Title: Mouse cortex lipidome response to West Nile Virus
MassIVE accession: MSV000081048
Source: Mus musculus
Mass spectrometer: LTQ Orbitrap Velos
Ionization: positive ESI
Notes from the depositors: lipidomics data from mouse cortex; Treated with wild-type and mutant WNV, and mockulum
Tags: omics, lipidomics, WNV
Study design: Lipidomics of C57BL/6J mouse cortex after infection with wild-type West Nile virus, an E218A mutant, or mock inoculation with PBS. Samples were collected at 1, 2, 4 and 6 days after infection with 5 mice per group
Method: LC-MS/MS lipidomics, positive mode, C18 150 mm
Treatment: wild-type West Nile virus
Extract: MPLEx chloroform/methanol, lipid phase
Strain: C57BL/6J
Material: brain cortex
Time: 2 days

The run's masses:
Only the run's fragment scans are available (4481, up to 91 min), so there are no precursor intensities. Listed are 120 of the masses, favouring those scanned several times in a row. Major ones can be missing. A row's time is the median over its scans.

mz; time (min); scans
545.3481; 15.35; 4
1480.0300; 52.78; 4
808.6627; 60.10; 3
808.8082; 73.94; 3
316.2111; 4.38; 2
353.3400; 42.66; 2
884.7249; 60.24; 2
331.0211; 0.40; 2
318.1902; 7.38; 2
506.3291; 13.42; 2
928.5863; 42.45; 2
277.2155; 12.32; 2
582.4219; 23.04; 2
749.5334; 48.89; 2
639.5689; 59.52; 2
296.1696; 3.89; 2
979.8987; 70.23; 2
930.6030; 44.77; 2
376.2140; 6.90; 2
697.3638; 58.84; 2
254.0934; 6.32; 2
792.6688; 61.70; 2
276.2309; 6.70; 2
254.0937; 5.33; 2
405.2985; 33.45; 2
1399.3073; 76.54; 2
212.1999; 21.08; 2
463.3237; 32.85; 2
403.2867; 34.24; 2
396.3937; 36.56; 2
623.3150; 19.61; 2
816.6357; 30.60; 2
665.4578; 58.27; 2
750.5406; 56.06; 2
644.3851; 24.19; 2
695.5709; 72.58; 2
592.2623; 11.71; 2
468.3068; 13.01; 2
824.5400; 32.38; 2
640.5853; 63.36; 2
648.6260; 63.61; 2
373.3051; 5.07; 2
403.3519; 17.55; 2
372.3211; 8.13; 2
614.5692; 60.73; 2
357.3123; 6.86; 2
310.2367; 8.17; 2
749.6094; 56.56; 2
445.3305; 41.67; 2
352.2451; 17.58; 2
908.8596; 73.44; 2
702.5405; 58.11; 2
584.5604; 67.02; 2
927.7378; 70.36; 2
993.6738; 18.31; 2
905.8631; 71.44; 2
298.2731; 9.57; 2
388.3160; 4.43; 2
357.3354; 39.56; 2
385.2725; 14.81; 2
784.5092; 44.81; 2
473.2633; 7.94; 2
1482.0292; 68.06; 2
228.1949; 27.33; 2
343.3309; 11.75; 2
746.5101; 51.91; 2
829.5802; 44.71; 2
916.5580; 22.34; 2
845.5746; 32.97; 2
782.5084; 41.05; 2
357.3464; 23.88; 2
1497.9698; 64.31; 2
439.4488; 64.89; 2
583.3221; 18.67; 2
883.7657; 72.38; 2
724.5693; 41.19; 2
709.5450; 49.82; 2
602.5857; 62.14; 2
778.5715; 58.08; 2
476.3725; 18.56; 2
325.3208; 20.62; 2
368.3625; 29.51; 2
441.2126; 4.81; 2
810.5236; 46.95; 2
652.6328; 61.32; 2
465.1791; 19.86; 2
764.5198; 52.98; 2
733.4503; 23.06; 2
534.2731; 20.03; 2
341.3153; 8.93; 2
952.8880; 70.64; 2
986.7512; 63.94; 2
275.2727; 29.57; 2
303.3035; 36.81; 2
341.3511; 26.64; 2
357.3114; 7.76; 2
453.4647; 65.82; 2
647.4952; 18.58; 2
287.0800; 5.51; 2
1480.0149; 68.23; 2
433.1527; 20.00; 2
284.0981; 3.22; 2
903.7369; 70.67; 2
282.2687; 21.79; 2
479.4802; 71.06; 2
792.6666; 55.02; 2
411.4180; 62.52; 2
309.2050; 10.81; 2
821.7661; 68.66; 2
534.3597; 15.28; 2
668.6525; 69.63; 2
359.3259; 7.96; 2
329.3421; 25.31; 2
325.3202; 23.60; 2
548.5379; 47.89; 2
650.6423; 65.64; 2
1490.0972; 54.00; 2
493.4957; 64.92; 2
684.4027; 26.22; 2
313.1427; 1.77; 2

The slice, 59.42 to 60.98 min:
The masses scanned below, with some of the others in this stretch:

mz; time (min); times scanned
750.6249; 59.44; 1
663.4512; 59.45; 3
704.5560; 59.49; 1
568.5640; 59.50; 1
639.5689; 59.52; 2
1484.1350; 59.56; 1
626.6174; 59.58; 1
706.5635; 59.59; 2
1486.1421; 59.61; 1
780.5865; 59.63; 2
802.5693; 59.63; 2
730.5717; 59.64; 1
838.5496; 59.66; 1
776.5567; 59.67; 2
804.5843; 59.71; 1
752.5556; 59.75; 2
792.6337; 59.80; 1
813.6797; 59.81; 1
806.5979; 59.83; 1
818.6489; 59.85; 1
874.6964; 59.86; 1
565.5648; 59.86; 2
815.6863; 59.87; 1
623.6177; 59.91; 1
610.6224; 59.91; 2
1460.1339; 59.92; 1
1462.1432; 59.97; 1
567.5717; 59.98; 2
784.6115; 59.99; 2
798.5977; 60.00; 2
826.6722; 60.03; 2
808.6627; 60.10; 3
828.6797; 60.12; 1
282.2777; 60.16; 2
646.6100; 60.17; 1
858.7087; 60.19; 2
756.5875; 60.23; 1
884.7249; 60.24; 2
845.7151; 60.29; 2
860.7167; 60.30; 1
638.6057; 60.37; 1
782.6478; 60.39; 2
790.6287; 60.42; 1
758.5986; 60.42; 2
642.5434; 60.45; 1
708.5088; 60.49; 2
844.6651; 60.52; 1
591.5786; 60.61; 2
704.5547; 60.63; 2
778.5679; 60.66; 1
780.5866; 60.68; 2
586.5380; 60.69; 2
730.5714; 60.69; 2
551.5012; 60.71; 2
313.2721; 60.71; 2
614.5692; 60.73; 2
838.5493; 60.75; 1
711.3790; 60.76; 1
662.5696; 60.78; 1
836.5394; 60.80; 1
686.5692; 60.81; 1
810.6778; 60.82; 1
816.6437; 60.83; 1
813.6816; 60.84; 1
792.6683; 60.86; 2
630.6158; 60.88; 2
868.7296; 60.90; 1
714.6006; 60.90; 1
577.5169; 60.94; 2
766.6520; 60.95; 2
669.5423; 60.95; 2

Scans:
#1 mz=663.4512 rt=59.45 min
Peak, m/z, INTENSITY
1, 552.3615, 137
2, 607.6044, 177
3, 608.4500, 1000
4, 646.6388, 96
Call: Ion formula C42H64O4P+; adduct and structure open. A better scan would help confirm this. Some main peaks are unassigned, so the spectrum may be mixed.

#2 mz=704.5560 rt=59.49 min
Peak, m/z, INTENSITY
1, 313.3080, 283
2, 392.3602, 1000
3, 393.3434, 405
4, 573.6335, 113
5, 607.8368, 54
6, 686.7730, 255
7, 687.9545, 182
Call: Ion formula C39H79NO7P+; adduct and structure open. A better scan would help confirm this.

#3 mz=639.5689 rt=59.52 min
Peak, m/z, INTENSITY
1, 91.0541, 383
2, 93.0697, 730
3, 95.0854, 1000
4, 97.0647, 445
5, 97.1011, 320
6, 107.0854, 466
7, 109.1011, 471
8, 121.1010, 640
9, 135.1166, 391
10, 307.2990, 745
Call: Best ion formula, uncertain: C43H75O3+.
Peak assignments:
  m/z 307.2990 C21H39O+
  m/z 135.1166 C10H15+
  m/z 121.1010 C9H13+
  m/z 109.1011 C8H13+
  m/z 107.0854 C8H11+
  m/z 97.1011 C7H13+
  m/z 97.0647 C6H9O+
  m/z 95.0854 C7H11+
  m/z 93.0697 C7H9+
  m/z 91.0541 C7H7+

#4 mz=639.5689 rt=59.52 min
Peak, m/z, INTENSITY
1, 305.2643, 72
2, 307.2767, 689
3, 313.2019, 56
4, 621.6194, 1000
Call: Best ion formula, uncertain: C43H75O3+. A better scan would help confirm this. Some main peaks are unassigned, so the spectrum may be mixed.

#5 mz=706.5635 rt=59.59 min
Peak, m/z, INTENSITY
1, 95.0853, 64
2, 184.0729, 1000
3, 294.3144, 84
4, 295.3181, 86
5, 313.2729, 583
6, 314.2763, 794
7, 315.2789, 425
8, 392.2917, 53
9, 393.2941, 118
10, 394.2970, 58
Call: Probably PE O-34:1, C39H78NO7P, as [M+H]+. The selected precursor is its M+2 isotope peak.

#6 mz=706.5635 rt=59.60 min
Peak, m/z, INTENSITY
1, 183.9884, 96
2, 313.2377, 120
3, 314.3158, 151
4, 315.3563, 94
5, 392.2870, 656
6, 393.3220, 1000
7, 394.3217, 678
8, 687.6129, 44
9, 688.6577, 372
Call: Best ion formula, uncertain: C39H79NO7P+. The selected precursor is its M+2 isotope peak.

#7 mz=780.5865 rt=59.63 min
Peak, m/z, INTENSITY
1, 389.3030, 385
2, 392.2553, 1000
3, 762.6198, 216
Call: Ion formula C45H83NO7P+; adduct and structure open. Class: Glycerophospholipids. A better scan would help confirm this.
Peak assignments:
  m/z 392.2553 C19H39NO5P+
  m/z 389.3030 C25H41O3+

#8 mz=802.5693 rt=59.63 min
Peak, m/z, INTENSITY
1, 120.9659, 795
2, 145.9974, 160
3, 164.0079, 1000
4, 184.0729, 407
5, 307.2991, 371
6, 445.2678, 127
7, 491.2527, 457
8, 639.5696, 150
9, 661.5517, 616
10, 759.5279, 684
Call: Best ion formula, uncertain: C45H82NNaO7P+. Class: Glycerophospholipids.
Peak assignments:
  m/z 759.5279 C43H77NaO7P+ (C2H5N lost)
  m/z 661.5517 C43H74NaO3+
  m/z 491.2527 C25H41NaO6P+
  m/z 445.2678 C21H43NaO6P+
  m/z 307.2991 C21H39O+
  m/z 164.0079 C2H8NNaO4P+
  m/z 145.9974 C2H6NNaO3P+

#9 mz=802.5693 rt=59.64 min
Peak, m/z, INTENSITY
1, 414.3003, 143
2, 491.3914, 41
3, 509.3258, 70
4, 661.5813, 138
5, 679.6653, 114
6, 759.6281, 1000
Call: Best ion formula, uncertain: C45H82NNaO7P+. A better scan would help confirm this. Some main peaks are unassigned, so the spectrum may be mixed.

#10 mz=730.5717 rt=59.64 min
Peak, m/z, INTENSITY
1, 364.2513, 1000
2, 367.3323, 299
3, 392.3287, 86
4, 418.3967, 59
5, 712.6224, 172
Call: Best ion formula, uncertain: C41H81NO7P+. Class: Glycerophospholipids. A better scan would help confirm this.

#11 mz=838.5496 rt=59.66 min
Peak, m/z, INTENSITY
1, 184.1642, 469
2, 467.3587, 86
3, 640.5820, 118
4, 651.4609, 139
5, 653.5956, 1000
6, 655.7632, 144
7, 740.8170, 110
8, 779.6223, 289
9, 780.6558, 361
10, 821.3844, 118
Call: Best ion formula, uncertain: C46H79NO10P+. The selected precursor is its M+2 isotope peak.

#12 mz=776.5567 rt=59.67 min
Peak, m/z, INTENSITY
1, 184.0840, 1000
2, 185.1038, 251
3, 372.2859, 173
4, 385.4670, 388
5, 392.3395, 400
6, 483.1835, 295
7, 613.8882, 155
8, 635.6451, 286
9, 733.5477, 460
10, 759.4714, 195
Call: Ion formula C45H79NO7P+; adduct and structure open. A better scan would help confirm this.

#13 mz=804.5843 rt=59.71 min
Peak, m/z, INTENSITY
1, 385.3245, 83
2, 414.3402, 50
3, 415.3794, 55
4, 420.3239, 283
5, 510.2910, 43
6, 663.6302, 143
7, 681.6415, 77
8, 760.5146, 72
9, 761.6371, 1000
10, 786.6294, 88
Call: Ion formula C47H83NO7P+; adduct and structure open. A better scan would help confirm this. Some main peaks are unassigned, so the spectrum may be mixed.

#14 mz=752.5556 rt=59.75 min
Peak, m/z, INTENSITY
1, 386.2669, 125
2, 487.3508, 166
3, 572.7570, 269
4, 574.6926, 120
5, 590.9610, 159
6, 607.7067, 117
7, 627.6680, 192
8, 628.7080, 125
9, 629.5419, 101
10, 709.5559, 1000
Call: Best ion formula, uncertain: C43H79NO7P+.

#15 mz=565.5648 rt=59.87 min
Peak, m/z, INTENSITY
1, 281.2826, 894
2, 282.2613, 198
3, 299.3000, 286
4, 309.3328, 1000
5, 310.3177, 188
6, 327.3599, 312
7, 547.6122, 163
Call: Ion formula C36H73N2O2+; adduct and structure open. A better scan would help confirm this. Some main peaks are unassigned, so the spectrum may be mixed.

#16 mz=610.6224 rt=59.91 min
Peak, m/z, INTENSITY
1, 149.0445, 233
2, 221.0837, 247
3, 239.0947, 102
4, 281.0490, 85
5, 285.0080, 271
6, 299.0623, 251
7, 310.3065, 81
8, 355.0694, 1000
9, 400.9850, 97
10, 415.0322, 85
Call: Likely siloxane background ion.

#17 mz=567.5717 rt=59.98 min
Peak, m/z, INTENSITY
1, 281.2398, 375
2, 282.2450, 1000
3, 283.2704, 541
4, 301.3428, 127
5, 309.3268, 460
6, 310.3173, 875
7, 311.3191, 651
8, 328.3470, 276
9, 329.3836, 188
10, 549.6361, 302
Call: Best ion formula, uncertain: C36H73N2O2+. The selected precursor is its M+2 isotope peak.

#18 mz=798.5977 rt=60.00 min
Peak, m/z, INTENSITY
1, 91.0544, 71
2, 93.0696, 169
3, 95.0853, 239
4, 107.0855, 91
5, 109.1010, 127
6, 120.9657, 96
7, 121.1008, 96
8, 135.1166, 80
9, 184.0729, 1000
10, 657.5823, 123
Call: Ion formula C45H85NO8P+; adduct and structure open. Class: Glycerophospholipids.
Peak assignments:
  m/z 657.5823 C43H77O4+
  m/z 184.0729 C5H15NO4P+
  m/z 135.1166 C10H15+
  m/z 121.1008 C9H13+
  m/z 109.1010 C8H13+
  m/z 107.0855 C8H11+
  m/z 95.0853 C7H11+
  m/z 93.0696 C7H9+
  m/z 91.0544 C7H7+

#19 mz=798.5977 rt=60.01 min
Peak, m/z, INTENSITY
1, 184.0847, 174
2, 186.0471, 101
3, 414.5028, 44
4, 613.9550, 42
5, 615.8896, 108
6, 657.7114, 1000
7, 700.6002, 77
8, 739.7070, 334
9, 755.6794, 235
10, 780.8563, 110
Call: Ion formula C45H85NO8P+; adduct and structure open. A better scan would help confirm this. Some main peaks are unassigned, so the spectrum may be mixed.

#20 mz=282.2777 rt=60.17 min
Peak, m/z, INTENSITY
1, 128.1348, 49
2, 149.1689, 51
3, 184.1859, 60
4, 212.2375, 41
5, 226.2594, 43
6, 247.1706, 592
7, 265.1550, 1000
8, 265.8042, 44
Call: Ion formula C18H36NO+; adduct and structure open. A better scan would help confirm this. Some main peaks are unassigned, so the spectrum may be mixed.

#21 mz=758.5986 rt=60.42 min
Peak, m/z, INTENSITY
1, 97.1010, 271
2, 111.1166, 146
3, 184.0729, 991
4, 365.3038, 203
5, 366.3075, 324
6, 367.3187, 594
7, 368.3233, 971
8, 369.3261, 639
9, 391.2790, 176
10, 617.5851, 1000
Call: Formula only (level 4): ion C43H85NO7P+; adduct uncertain.
Peak assignments:
  m/z 617.5851 C41H77O3+
  m/z 367.3187 C23H43O3+
  m/z 365.3038 C23H41O3+
  m/z 184.0729 C5H15NO4P+
  m/z 111.1166 C8H15+
  m/z 97.1010 C7H13+

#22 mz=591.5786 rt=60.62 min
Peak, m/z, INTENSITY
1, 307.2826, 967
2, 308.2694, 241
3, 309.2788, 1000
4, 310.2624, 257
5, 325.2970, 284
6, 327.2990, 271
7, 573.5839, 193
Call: Ion formula C38H75N2O2+; adduct and structure open. Class: Fatty Acyls. A better scan would help confirm this.
Peak assignments:
  m/z 327.2990 C19H39N2O2+
  m/z 309.2788 C20H37O2+

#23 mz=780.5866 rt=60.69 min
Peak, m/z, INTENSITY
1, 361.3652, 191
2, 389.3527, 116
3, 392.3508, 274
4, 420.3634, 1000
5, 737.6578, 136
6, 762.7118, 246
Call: Best ion formula, uncertain: C45H83NO7P+.
Peak assignments:
  m/z 420.3634 C30H46N+
  m/z 392.3508 C25H46NO2+

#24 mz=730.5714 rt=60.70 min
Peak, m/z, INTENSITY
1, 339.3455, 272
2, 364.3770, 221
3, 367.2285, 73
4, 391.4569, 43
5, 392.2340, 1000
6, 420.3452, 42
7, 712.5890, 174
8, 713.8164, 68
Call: Best ion formula, uncertain: C41H81NO7P+.
Peak assignments:
  m/z 420.3452 C26H46NO3+
  m/z 392.2340 C22H35NO3P+

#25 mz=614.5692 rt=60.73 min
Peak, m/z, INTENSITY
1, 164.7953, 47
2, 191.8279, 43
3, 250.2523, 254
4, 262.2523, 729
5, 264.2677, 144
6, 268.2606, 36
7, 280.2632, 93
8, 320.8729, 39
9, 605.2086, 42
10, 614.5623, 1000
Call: Tentative formulas, best first: C37H76NO5+ 0.88. Under C37H76NO5+: assigned product ions: 280.2632 C18H34NO+, 264.2677 C18H34N+, 262.2523 C18H32N+, 250.2523 C17H32N+. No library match.

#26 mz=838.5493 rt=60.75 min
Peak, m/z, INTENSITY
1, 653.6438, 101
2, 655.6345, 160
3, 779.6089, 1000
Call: Best ion formula, uncertain: C46H79NO10P+. The selected precursor is its M+2 isotope peak.

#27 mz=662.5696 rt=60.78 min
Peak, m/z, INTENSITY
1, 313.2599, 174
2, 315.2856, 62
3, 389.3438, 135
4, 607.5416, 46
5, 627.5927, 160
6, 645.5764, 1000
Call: Best ion formula, uncertain: C41H76NO5+. A better scan would help confirm this. Some main peaks are unassigned, so the spectrum may be mixed.

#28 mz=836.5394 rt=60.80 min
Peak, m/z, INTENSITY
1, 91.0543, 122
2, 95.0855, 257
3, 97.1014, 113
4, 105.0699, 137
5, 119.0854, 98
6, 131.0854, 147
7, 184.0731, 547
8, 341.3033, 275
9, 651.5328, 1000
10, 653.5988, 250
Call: Tentatively the lipid PS 40:6 (C46H78NO10P, [M+H]+).
Peak assignments:
  m/z 341.3033 C21H41O3+
  m/z 184.0731 C5H15NO4P+
  m/z 131.0854 C10H11+
  m/z 119.0854 C9H11+
  m/z 105.0699 C8H9+
  m/z 97.1014 C7H13+
  m/z 95.0855 C7H11+
  m/z 91.0543 C7H7+

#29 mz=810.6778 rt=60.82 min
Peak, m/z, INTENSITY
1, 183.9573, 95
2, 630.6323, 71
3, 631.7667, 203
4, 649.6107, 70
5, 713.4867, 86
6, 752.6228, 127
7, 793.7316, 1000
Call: Best ion formula, uncertain: C48H92NO8+. This ion alone may not settle the call. Some main peaks are unassigned, so the spectrum may be mixed.

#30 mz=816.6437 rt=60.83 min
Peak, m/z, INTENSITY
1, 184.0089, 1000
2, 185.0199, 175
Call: Best ion formula, uncertain: C46H91NO8P+.

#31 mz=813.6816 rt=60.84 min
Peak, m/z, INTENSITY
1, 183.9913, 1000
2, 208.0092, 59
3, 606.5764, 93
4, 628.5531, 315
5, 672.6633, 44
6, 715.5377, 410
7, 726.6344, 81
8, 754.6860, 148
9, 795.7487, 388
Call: C47H94N2O6P+; most likely C47H93N2O6P as [M+H]+. No structure assigned. Class: Sphingolipids. A better scan would help confirm this.
Peak assignments:
  m/z 754.6860 C46H93NO4P+ (CHNO2 lost)
  m/z 672.6633 C45H86NO2+
  m/z 183.9913 C7H5O4P+•

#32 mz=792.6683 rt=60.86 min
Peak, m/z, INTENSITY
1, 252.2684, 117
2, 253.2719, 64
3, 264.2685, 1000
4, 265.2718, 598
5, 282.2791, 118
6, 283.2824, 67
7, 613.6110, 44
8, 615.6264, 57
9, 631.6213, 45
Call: Tentatively the lipid HexCer 42:2;O2 (C48H91NO8, [M+H-H2O]+).
Peak assignments:
  m/z 613.6110 C39H81O4+
  m/z 282.2791 C18H36NO+
  m/z 264.2685 C18H34N+
  m/z 252.2684 C17H34N+

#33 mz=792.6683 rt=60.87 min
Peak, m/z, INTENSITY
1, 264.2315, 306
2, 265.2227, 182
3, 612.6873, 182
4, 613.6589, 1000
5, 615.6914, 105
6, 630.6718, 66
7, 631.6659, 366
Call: Ion formula C48H90NO7+; adduct and structure open. A better scan would help confirm this.

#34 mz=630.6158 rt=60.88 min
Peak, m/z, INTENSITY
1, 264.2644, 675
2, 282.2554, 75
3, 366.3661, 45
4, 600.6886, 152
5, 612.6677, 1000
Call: Best ion formula, uncertain: C42H80NO2+. A better scan would help confirm this. Some main peaks are unassigned, so the spectrum may be mixed.

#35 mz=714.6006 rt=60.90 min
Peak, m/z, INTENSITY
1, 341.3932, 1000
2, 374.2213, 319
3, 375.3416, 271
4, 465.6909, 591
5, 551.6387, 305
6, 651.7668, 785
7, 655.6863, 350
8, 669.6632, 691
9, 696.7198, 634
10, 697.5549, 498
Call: Best ion formula, uncertain: C45H80NO5+.

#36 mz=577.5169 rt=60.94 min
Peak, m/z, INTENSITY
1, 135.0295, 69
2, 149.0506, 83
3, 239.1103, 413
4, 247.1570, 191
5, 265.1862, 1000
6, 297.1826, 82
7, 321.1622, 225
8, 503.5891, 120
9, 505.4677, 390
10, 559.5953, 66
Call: Ion formula C37H69O4+; adduct and structure open. A better scan would help confirm this.

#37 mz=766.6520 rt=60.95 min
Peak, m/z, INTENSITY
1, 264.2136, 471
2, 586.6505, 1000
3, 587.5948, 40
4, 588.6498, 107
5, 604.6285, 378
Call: Ion formula C46H88NO7+; adduct and structure open. A better scan would help confirm this.

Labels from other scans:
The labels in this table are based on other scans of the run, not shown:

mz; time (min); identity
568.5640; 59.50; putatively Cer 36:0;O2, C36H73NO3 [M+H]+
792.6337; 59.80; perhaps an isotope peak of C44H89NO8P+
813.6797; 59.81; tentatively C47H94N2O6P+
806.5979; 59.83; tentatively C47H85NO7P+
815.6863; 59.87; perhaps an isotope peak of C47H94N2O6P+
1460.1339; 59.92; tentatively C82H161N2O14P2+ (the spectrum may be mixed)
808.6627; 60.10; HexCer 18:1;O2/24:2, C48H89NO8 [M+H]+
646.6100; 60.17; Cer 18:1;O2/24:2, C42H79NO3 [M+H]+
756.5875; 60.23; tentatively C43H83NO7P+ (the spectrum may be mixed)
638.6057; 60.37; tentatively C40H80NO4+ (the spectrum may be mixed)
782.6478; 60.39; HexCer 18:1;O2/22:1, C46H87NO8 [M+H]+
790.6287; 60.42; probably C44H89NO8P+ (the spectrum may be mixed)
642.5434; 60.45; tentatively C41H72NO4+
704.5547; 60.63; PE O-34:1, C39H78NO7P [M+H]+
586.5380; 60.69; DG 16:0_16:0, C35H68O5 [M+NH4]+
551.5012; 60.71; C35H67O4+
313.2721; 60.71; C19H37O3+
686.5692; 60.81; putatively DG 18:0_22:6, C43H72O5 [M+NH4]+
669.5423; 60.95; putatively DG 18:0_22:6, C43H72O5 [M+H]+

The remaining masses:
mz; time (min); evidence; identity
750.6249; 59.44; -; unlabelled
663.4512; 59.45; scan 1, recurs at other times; probably C42H64O4P+ (the spectrum may be mixed) (perhaps background, or a peak's tail)
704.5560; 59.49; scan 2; probably C39H79NO7P+
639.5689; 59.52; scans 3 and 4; tentatively C43H75O3+
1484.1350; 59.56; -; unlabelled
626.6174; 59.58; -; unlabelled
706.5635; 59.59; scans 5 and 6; perhaps an isotope peak of C39H79NO7P+
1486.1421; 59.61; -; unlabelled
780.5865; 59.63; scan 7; probably C45H83NO7P+
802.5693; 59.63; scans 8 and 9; tentatively C45H82NNaO7P+
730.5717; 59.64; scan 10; tentatively C41H81NO7P+
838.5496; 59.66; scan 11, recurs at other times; perhaps an isotope peak of C46H79NO10P+ (perhaps background, or a peak's tail)
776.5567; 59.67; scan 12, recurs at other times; probably C45H79NO7P+ (perhaps background, or a peak's tail)
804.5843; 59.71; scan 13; probably C47H83NO7P+ (the spectrum may be mixed)
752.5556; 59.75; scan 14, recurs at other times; tentatively C43H79NO7P+ (perhaps background, or a peak's tail)
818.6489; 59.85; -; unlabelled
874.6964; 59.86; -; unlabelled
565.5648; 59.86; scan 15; probably C36H73N2O2+ (the spectrum may be mixed)
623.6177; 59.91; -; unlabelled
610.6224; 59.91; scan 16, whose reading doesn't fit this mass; unlabelled
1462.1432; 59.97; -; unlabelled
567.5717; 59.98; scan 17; perhaps an isotope peak of C36H73N2O2+
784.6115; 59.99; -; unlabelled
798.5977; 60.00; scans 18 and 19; C45H85NO8P+
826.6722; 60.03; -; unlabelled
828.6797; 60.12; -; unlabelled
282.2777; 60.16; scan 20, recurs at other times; probably C18H36NO+ (the spectrum may be mixed) (perhaps background, or a peak's tail)
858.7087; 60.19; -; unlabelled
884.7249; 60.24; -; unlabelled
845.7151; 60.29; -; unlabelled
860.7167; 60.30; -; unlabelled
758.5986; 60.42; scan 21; C43H85NO7P+
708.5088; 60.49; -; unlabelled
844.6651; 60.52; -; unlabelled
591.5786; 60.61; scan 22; probably C38H75N2O2+
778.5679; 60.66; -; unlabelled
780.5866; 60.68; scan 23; tentatively C45H83NO7P+
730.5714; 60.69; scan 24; tentatively C41H81NO7P+
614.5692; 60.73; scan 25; unlabelled
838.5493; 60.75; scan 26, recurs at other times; perhaps an isotope peak of C46H79NO10P+ (perhaps background, or a peak's tail)
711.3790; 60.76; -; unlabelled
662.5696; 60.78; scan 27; tentatively C41H76NO5+ (the spectrum may be mixed)
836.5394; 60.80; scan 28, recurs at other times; tentatively PS 40:6, C46H78NO10P [M+H]+ (perhaps background, or a peak's tail)
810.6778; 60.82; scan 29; tentatively C48H92NO8+ (the spectrum may be mixed)
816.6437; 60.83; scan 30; tentatively C46H91NO8P+
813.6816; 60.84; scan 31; probably C47H93N2O6P [M+H]+
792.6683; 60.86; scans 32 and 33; tentatively HexCer 42:2;O2, C48H91NO8 [M+H-H2O]+
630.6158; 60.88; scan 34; tentatively C42H80NO2+ (the spectrum may be mixed)
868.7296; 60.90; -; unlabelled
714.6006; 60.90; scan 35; tentatively C45H80NO5+
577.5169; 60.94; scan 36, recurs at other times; probably C37H69O4+ (perhaps background, or a peak's tail)
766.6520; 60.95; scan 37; probably C46H88NO7+